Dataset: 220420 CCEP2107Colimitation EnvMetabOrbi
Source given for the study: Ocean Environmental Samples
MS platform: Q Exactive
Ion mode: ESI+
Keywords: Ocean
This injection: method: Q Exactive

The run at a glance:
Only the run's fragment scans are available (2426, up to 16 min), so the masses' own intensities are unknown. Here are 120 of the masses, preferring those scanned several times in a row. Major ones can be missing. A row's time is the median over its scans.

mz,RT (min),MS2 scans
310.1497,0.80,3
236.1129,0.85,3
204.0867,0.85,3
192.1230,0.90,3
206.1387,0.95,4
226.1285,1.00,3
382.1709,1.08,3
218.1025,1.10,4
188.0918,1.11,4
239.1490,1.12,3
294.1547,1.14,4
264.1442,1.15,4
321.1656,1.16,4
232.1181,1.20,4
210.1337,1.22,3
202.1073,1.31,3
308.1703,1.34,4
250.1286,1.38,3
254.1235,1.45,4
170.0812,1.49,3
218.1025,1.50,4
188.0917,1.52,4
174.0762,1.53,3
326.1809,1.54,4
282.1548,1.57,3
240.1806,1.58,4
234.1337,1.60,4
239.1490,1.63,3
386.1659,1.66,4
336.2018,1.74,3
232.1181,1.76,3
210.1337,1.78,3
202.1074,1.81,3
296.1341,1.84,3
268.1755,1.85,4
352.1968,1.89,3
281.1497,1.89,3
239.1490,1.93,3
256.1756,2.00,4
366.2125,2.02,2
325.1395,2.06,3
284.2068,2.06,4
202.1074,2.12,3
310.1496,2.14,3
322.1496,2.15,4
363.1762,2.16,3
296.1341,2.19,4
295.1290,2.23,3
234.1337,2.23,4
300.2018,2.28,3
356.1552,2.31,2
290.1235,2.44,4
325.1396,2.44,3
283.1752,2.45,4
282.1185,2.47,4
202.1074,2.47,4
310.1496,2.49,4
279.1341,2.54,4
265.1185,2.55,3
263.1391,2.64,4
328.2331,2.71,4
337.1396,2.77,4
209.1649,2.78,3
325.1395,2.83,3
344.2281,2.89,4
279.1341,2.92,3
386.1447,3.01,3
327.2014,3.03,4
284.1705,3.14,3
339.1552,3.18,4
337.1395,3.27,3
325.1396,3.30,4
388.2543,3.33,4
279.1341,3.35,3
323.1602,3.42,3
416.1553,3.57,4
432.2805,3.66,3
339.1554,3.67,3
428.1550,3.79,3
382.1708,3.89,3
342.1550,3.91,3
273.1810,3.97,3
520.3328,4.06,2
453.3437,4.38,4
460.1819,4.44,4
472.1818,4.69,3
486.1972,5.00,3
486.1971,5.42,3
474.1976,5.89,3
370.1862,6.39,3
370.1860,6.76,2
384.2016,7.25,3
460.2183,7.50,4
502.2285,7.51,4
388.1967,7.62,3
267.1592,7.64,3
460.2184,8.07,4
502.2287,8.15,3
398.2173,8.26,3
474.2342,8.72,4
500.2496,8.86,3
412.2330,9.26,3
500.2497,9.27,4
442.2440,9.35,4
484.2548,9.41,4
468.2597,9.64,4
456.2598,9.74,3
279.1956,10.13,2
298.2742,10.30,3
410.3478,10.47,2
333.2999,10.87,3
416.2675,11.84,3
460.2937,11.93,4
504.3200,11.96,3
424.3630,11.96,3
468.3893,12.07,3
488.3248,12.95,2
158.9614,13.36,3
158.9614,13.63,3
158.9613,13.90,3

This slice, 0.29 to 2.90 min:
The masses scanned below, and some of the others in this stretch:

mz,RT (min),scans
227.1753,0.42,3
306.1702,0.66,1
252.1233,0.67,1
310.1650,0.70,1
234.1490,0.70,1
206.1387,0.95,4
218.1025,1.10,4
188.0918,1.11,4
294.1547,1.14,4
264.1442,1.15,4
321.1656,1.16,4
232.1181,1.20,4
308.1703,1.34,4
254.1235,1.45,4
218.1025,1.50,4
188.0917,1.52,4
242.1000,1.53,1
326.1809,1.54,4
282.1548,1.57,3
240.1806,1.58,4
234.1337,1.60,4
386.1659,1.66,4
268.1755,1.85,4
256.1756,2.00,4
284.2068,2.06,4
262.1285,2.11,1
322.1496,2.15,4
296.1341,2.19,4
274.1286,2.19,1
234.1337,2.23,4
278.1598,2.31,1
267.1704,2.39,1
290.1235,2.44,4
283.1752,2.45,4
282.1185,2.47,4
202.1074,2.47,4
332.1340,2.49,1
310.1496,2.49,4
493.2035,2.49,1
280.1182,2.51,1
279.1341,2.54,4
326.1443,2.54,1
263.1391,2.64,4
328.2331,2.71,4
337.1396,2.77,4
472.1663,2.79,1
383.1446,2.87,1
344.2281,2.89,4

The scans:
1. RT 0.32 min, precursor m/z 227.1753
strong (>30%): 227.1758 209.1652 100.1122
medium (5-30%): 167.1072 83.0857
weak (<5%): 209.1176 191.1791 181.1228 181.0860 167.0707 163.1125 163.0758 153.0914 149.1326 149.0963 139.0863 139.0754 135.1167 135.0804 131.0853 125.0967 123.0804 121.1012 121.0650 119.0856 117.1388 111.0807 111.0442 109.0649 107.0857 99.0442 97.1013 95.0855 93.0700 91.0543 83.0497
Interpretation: Ion formula C12H23N2O2+; adduct and structure open. (p = 1.00).
Fragment ions:
  227.1758 C12H23N2O2+ precursor
  209.1652 C12H21N2O+ (H2O lost)
  167.1072 C10H15O2+ (C2H8N2 lost)
  100.1122 C6H14N+
  83.0857 C6H11+

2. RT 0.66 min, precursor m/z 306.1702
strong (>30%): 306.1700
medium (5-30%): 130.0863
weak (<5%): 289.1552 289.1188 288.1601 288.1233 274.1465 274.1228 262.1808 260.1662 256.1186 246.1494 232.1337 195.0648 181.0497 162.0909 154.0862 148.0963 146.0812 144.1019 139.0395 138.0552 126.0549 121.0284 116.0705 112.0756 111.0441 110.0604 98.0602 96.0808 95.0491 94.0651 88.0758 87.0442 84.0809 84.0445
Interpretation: Ion formula C17H24NO4+; adduct and structure open. (p = 0.90).
Fragment ions:
  306.1700 C17H24NO4+ precursor
  288.1601 C17H22NO3+ (H2O lost)
  262.1808 C16H24NO2+ (CO2 lost)
  246.1494 C15H20NO2+ (C2H4O2 lost)
  232.1337 C14H18NO2+ (C3H6O2 lost)
  195.0648 C10H11O4+
  181.0497 C9H9O4+
  162.0909 C10H12NO+
  154.0862 C8H12NO2+
  148.0963 C6H14NO3+
  146.0812 C6H12NO3+
  144.1019 C7H14NO2+
  139.0395 C7H7O3+
  138.0552 C7H8NO2+
  130.0863 C6H12NO2+
  126.0549 C6H8NO2+
  121.0284 C7H5O2+
  116.0705 C5H10NO2+
  112.0756 C6H10NO+
  111.0441 C6H7O2+
  110.0604 C6H8NO+
  98.0602 C5H8NO+
  96.0808 C6H10N+
  95.0491 C6H7O+
  94.0651 C6H8N+
  88.0758 C4H10NO+
  87.0442 C4H7O2+
  84.0809 C5H10N+
  84.0445 C4H6NO+

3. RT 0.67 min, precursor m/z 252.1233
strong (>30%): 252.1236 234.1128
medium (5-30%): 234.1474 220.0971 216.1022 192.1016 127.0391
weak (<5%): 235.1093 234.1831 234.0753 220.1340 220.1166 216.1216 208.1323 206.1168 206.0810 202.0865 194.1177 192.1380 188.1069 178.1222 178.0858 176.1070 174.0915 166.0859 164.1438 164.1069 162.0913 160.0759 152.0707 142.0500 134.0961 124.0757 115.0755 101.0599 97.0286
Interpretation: Ion formula C13H18NO4+; adduct and structure open. (p = 1.00).
Fragment ions:
  252.1236 C13H18NO4+ precursor
  234.1128 C13H16NO3+ (H2O lost)
  220.0971 C12H14NO3+ (CH4O lost)
  216.1022 C13H14NO2+ (2 H2O lost)
  206.1168 C12H16NO2+ (CH2O2 lost)
  202.0865 C12H12NO2+
  194.1177 C11H16NO2+ (C2H2O2 lost)
  192.1016 C11H14NO2+ (C2H4O2 lost)
  188.1069 C12H14NO+ (CH2O2 + H2O lost)
  178.0858 C10H12NO2+ (C3H6O2 lost)
  174.0915 C11H12NO+ (C2H6O3 lost)
  162.0913 C10H12NO+ (C3H6O3 lost)
  127.0391 C6H7O3+

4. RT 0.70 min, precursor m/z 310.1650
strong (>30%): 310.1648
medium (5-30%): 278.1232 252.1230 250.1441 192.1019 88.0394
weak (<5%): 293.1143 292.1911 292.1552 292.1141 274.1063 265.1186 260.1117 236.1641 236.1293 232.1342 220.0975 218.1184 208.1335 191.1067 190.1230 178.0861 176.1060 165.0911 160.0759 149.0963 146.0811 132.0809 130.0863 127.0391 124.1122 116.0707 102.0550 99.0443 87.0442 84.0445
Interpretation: Ion formula C16H24NO5+; adduct and structure open. (p = 0.97).
Fragment ions:
  310.1648 C16H24NO5+ precursor
  292.1552 C16H22NO4+ (H2O lost)
  252.1230 C13H18NO4+ (C3H6O lost)
  250.1441 C14H20NO3+ (C2H4O2 lost)
  236.1641 C14H22NO2+ (C2H2O3 lost)
  236.1293 C13H18NO3+ (C3H6O2 lost)
  232.1342 C14H18NO2+ (C2H6O3 lost)
  220.0975 C12H14NO3+ (C4H10O2 lost)
  218.1184 C13H16NO2+ (C3H8O3 lost)
  208.1335 C12H18NO2+
  192.1019 C11H14NO2+
  191.1067 C12H15O2+
  190.1230 C12H16NO+
  178.0861 C10H12NO2+
  165.0911 C10H13O2+
  160.0759 C10H10NO+
  149.0963 C10H13O+
  146.0811 C6H12NO3+
  132.0809 C9H10N+
  130.0863 C6H12NO2+
  127.0391 C6H7O3+
  124.1122 C8H14N+
  116.0707 C5H10NO2+
  102.0550 C4H8NO2+
  99.0443 C5H7O2+
  88.0394 C3H6NO2+
  87.0442 C4H7O2+
  84.0445 C4H6NO+

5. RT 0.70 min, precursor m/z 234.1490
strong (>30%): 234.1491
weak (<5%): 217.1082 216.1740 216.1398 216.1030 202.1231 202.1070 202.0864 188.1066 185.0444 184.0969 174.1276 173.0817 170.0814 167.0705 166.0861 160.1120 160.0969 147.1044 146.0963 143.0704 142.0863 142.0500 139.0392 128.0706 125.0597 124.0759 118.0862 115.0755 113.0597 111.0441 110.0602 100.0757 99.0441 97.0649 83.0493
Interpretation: Ion formula C14H20NO2+; adduct and structure open. (p = 0.99).
Fragment ions:
  234.1491 C14H20NO2+ precursor
  202.1231 C13H16NO+ (CH4O lost)
  188.1066 C12H14NO+ (C2H6O lost)
  174.1276 C12H16N+ (C2H4O2 lost)
  166.0861 C9H12NO2+ (C5H8 lost)
  160.1120 C11H14N+ (C3H6O2 lost)
  147.1044 C10H13N+•
  146.0963 C10H12N+ (C4H8O2 lost)
  142.0863 C7H12NO2+ (C7H8 lost)
  128.0706 C6H10NO2+
  125.0597 C7H9O2+
  124.0759 C7H10NO+
  118.0862 C5H12NO2+
  115.0755 C6H11O2+
  113.0597 C6H9O2+
  111.0441 C6H7O2+
  110.0602 C6H8NO+
  100.0757 C5H10NO+
  99.0441 C5H7O2+
  97.0649 C6H9O+
  83.0493 C5H7O+

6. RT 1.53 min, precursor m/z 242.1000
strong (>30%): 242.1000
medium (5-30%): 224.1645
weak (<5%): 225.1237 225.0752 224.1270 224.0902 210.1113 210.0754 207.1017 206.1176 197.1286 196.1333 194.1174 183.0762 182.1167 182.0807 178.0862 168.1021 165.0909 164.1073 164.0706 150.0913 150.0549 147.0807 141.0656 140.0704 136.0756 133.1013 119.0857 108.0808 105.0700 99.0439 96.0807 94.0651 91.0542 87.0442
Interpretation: Tentative composition C9H17NNaO5+. Another ion of the same compound would help confirm this.

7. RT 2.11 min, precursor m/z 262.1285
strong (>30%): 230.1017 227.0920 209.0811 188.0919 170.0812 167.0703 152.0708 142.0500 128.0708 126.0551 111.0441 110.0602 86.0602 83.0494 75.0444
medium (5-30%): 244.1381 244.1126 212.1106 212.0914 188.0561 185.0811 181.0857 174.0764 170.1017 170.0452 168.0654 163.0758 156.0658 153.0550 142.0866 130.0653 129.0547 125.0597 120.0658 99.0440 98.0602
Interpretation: Ion formula C11H20NO6+; adduct and structure open. (p = 0.99).
Fragment ions:
  230.1017 C10H16NO5+ (CH4O lost)
  227.0920 C11H15O5+ (H2O + NH3 lost)
  212.0914 C10H14NO4+
  209.0811 C11H13O4+ (2 H2O + NH3 lost)
  188.0919 C8H14NO4+ (C3H6O2 lost)
  188.0561 C7H10NO5+ (C4H10O lost)
  185.0811 C9H13O4+ (C2H7NO2 lost)
  181.0857 C10H13O3+
  174.0764 C7H12NO4+ (C4H8O2 lost)
  170.0812 C8H12NO3+ (C3H8O3 lost)
  168.0654 C8H10NO3+
  167.0703 C9H11O3+
  163.0758 C10H11O2+
  156.0658 C7H10NO3+
  153.0550 C8H9O3+
  152.0708 C8H10NO2+
  142.0866 C7H12NO2+
  142.0500 C6H8NO3+
  130.0653 C9H8N+
  129.0547 C6H9O3+
  128.0708 C6H10NO2+
  126.0551 C6H8NO2+
  125.0597 C7H9O2+
  120.0658 C4H10NO3+
  111.0441 C6H7O2+
  110.0602 C6H8NO+
  99.0440 C5H7O2+
  98.0602 C5H8NO+
  86.0602 C4H8NO+
  83.0494 C5H7O+
  75.0444 C3H7O2+

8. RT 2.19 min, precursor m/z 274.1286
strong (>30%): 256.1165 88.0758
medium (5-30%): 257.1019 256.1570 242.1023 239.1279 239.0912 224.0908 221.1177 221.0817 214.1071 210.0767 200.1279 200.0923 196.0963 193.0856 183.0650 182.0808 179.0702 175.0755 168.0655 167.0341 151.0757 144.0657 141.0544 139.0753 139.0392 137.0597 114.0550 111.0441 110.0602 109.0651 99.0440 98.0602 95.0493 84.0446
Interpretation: Ion formula C12H20NO6+; adduct and structure open. (p = 0.99).
Fragment ions:
  257.1019 C12H17O6+ (NH3 lost)
  242.1023 C11H16NO5+ (CH4O lost)
  239.0912 C12H15O5+ (H2O + NH3 lost)
  221.0817 C12H13O4+ (2 H2O + NH3 lost)
  214.1071 C10H16NO4+ (C2H4O2 lost)
  210.0767 C10H12NO4+
  200.1279 C10H18NO3+ (C2H2O3 lost)
  200.0923 C9H14NO4+ (C3H6O2 lost)
  196.0963 C10H14NO3+ (C2H6O3 lost)
  193.0856 C11H13O3+
  183.0650 C9H11O4+ (C3H9NO2 lost)
  182.0808 C9H12NO3+ (C3H8O3 lost)
  179.0702 C10H11O3+
  175.0755 C11H11O2+
  168.0655 C8H10NO3+
  151.0757 C9H11O2+
  144.0657 C6H10NO3+
  141.0544 C7H9O3+
  139.0753 C8H11O2+
  139.0392 C7H7O3+
  137.0597 C8H9O2+
  114.0550 C5H8NO2+
  111.0441 C6H7O2+
  110.0602 C6H8NO+
  109.0651 C7H9O+
  99.0440 C5H7O2+
  98.0602 C5H8NO+
  95.0493 C6H7O+
  88.0758 C4H10NO+
  84.0446 C4H6NO+

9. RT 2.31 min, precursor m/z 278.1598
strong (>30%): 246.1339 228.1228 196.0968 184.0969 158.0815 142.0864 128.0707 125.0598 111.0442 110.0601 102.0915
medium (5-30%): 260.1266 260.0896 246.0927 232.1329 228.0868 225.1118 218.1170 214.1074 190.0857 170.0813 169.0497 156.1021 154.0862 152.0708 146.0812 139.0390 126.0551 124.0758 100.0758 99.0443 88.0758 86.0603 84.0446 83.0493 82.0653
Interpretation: Ion C12H24NO6+, likely [M+H]+ of C12H23NO6; structure open. (p = 0.84).
Fragment ions:
  246.1339 C11H20NO5+ (CH4O lost)
  228.1228 C11H18NO4+
  225.1118 C12H17O4+ (2 H2O + NH3 lost)
  214.1074 C10H16NO4+
  196.0968 C10H14NO3+
  190.0857 C11H12NO2+
  184.0969 C9H14NO3+
  158.0815 C7H12NO3+
  156.1021 C8H14NO2+
  152.0708 C8H10NO2+
  146.0812 C6H12NO3+
  142.0864 C7H12NO2+
  139.0390 C7H7O3+
  128.0707 C6H10NO2+
  126.0551 C6H8NO2+
  125.0598 C7H9O2+
  124.0758 C7H10NO+
  111.0442 C6H7O2+
  110.0601 C6H8NO+
  102.0915 C5H12NO+
  100.0758 C5H10NO+
  99.0443 C5H7O2+
  88.0758 C4H10NO+
  86.0603 C4H8NO+
  84.0446 C4H6NO+
  83.0493 C5H7O+
  82.0653 C5H8N+

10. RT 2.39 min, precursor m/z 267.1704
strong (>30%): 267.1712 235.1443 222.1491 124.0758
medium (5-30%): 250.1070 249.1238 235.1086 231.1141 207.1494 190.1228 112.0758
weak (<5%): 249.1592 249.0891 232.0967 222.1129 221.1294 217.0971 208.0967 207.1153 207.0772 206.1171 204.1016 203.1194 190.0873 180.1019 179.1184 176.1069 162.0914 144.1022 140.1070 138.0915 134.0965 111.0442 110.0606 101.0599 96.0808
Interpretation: Ion formula C14H23N2O3+; adduct and structure open. (p = 0.97).
Fragment ions:
  267.1712 C14H23N2O3+ precursor
  249.1592 C14H21N2O2+ (H2O lost)
  235.1443 C13H19N2O2+ (CH4O lost)
  222.1491 C13H20NO2+ (CH3NO lost)
  222.1129 C12H16NO3+ (C2H7N lost)
  221.1294 C12H17N2O2+ (C2H6O lost)
  208.0967 C11H14NO3+ (C3H9N lost)
  207.1494 C12H19N2O+ (C2H4O2 lost)
  204.1016 C12H14NO2+
  190.1228 C12H16NO+ (C2H7NO2 lost)
  180.1019 C10H14NO2+ (C4H9NO lost)
  179.1184 C10H15N2O+ (C4H8O2 lost)
  176.1069 C11H14NO+ (C3H9NO2 lost)
  162.0914 C10H12NO+
  144.1022 C7H14NO2+
  138.0915 C8H12NO+
  134.0965 C9H12N+
  124.0758 C7H10NO+
  112.0758 C6H10NO+
  111.0442 C6H7O2+
  110.0606 C6H8NO+
  101.0599 C5H9O2+
  96.0808 C6H10N+

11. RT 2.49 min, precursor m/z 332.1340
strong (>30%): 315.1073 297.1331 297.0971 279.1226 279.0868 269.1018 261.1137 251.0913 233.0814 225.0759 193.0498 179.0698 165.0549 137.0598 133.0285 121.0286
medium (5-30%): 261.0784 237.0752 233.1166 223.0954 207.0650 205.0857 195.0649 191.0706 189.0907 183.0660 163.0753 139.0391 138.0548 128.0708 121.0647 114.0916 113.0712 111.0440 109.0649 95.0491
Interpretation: Ion formula C14H22NO8+; adduct and structure open. A better scan would help confirm this. (p = 0.97).
Fragment ions:
  315.1073 C14H19O8+ (NH3 lost)
  297.0971 C14H17O7+ (H2O + NH3 lost)
  279.0868 C14H15O6+ (2 H2O + NH3 lost)
  269.1018 C13H17O6+ (CH5NO2 lost)
  251.0913 C13H15O5+
  237.0752 C12H13O5+
  233.0814 C13H13O4+
  225.0759 C11H13O5+
  207.0650 C11H11O4+
  205.0857 C12H13O3+
  195.0649 C10H11O4+
  191.0706 C11H11O3+
  189.0907 C12H13O2+
  183.0660 C9H11O4+
  179.0698 C10H11O3+
  165.0549 C9H9O3+
  163.0753 C10H11O2+
  139.0391 C7H7O3+
  137.0598 C8H9O2+
  133.0285 C8H5O2+
  121.0647 C8H9O+
  121.0286 C7H5O2+
  111.0440 C6H7O2+
  109.0649 C7H9O+
  95.0491 C6H7O+

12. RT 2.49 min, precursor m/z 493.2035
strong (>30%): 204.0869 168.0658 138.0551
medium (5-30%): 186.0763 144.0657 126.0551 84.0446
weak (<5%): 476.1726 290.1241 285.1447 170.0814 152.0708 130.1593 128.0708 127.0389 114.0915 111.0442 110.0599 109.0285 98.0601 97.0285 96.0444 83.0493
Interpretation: Ion C20H33N2O12+, likely [M+H]+ of C20H32N2O12; structure open. (p = 0.93). Likely class: Organooxygen compounds.
Fragment ions:
  285.1447 C13H21N2O5+
  204.0869 C8H14NO5+
  186.0763 C8H12NO4+
  168.0658 C8H10NO3+
  144.0657 C6H10NO3+
  138.0551 C7H8NO2+
  126.0551 C6H8NO2+
  98.0601 C5H8NO+
  96.0444 C5H6NO+
  84.0446 C4H6NO+

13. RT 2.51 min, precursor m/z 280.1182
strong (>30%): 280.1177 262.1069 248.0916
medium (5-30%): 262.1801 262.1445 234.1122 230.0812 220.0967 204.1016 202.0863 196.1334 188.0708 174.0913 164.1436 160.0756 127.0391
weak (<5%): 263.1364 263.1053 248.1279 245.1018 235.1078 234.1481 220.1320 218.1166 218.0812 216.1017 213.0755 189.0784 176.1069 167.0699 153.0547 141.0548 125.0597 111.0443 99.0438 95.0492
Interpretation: Ion formula C14H18NO5+; adduct and structure open. (p = 1.00).
Fragment ions:
  280.1177 C14H18NO5+ precursor
  262.1069 C14H16NO4+ (H2O lost)
  248.0916 C13H14NO4+ (CH4O lost)
  234.1122 C13H16NO3+ (CH2O2 lost)
  230.0812 C13H12NO3+
  220.0967 C12H14NO3+ (C2H4O2 lost)
  213.0755 C10H13O5+ (C4H5N lost)
  204.1016 C12H14NO2+ (C2H4O3 lost)
  202.0863 C12H12NO2+ (C2H6O3 lost)
  196.1334 C11H18NO2+ (C3O3 lost)
  188.0708 C11H10NO2+ (C3H8O3 lost)
  176.1069 C11H14NO+
  174.0913 C11H12NO+
  164.1436 C11H18N+
  160.0756 C10H10NO+
  153.0547 C8H9O3+
  127.0391 C6H7O3+
  125.0597 C7H9O2+
  111.0443 C6H7O2+

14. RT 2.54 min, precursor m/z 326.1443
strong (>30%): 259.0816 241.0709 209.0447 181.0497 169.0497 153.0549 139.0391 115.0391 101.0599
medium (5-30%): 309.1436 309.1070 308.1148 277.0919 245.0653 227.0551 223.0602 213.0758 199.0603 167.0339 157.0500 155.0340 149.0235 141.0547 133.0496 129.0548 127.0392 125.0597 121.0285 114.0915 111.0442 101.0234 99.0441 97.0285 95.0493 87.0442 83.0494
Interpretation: Ion C12H24NO9+, likely [M+NH4]+ of C12H20O9; structure open. (p = 0.97).
Fragment ions:
  277.0919 C11H17O8+
  259.0816 C11H15O7+
  245.0653 C10H13O7+
  241.0709 C11H13O6+
  227.0551 C10H11O6+
  223.0602 C11H11O5+
  213.0758 C10H13O5+
  209.0447 C10H9O5+
  199.0603 C9H11O5+
  181.0497 C9H9O4+
  169.0497 C8H9O4+
  167.0339 C8H7O4+
  157.0500 C7H9O4+
  155.0340 C7H7O4+
  153.0549 C8H9O3+
  149.0235 C8H5O3+
  141.0547 C7H9O3+
  139.0391 C7H7O3+
  133.0496 C5H9O4+
  129.0548 C6H9O3+
  127.0392 C6H7O3+
  125.0597 C7H9O2+
  121.0285 C7H5O2+
  115.0391 C5H7O3+
  111.0442 C6H7O2+
  101.0599 C5H9O2+
  101.0234 C4H5O3+
  99.0441 C5H7O2+
  97.0285 C5H5O2+
  95.0493 C6H7O+
  87.0442 C4H7O2+
  83.0494 C5H7O+

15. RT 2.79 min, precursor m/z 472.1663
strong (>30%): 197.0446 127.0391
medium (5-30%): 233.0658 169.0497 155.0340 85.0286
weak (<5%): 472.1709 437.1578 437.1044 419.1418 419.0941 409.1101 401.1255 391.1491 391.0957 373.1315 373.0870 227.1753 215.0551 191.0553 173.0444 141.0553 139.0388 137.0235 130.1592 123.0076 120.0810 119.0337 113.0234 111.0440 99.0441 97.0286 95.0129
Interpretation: Ion C17H30NO14+, likely [M+NH4]+ of C17H26O14; structure open. (p = 0.97).
Fragment ions:
  472.1709 C17H30NO14+ precursor
  233.0658 C9H13O7+
  197.0446 C9H9O5+
  169.0497 C8H9O4+
  155.0340 C7H7O4+
  127.0391 C6H7O3+
  85.0286 C4H5O2+

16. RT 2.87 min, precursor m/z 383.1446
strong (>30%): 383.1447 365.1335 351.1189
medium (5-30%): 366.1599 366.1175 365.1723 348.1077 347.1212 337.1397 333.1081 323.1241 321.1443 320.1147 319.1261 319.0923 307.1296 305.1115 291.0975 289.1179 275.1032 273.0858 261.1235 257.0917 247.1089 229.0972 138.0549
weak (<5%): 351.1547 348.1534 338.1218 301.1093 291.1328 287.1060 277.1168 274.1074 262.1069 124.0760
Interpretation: Ion C17H23N2O8+, likely [M+H]+ of C17H22N2O8; structure open. (p = 0.92).
Fragment ions:
  383.1447 C17H23N2O8+ precursor
  366.1175 C17H20NO8+ (NH3 lost)
  351.1189 C16H19N2O7+ (CH4O lost)
  348.1077 C17H18NO7+ (H2O + NH3 lost)
  337.1397 C16H21N2O6+ (CH2O2 lost)
  333.1081 C16H17N2O6+
  323.1241 C15H19N2O6+ (C2H4O2 lost)
  321.1443 C16H21N2O5+ (CH2O3 lost)
  319.0923 C15H15N2O6+
  307.1296 C15H19N2O5+ (C2H4O3 lost)
  305.1115 C12H19NO8+•
  291.0975 C14H15N2O5+ (C3H8O3 lost)
  289.1179 C15H17N2O4+ (C2H6O4 lost)
  275.1032 C14H15N2O4+
  274.1074 C15H16NO4+
  262.1069 C14H16NO4+
  261.1235 C14H17N2O3+
  257.0917 C14H13N2O3+
  247.1089 C13H15N2O3+
  229.0972 C13H13N2O2+
  138.0549 C7H8NO2+
  124.0760 C7H10NO+

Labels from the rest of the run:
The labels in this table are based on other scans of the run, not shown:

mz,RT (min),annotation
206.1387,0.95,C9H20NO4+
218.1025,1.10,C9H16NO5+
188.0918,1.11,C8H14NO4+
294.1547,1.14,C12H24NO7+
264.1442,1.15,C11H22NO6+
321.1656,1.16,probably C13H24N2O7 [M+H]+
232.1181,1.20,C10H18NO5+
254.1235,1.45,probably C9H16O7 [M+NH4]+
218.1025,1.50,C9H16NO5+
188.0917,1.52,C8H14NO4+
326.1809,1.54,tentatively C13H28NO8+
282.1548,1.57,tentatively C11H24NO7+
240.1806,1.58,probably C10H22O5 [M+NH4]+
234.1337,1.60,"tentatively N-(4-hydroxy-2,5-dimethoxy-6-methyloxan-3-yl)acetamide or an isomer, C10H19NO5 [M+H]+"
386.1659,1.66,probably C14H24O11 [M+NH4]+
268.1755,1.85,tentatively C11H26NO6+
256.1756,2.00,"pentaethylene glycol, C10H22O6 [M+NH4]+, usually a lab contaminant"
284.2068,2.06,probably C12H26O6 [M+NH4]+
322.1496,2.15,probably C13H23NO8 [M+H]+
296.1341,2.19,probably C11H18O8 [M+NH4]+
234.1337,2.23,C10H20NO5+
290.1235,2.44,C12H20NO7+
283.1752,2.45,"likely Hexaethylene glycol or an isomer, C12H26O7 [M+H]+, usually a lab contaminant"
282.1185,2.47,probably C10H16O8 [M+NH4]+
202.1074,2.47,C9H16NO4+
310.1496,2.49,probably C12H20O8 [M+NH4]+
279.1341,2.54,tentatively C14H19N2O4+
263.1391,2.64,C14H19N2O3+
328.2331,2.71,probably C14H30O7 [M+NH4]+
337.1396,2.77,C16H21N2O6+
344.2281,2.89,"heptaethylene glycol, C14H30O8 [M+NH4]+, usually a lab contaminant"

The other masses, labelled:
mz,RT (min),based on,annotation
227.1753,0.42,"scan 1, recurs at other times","C12H23N2O2+ (perhaps background, or a peak's tail)"
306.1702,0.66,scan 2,C17H24NO4+
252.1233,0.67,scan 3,C13H18NO4+
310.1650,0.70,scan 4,C16H24NO5+
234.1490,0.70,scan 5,C14H20NO2+
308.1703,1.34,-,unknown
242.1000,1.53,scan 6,tentatively C9H17NNaO5+
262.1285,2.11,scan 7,C11H20NO6+
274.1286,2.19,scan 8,C12H20NO6+
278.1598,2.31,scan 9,probably C12H23NO6 [M+H]+
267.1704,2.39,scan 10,C14H23N2O3+
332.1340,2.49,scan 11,probably C14H22NO8+
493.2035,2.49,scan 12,probably C20H32N2O12 [M+H]+
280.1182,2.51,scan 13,C14H18NO5+
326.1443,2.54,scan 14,probably C12H20O9 [M+NH4]+
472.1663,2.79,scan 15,probably C17H26O14 [M+NH4]+
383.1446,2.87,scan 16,probably C17H22N2O8 [M+H]+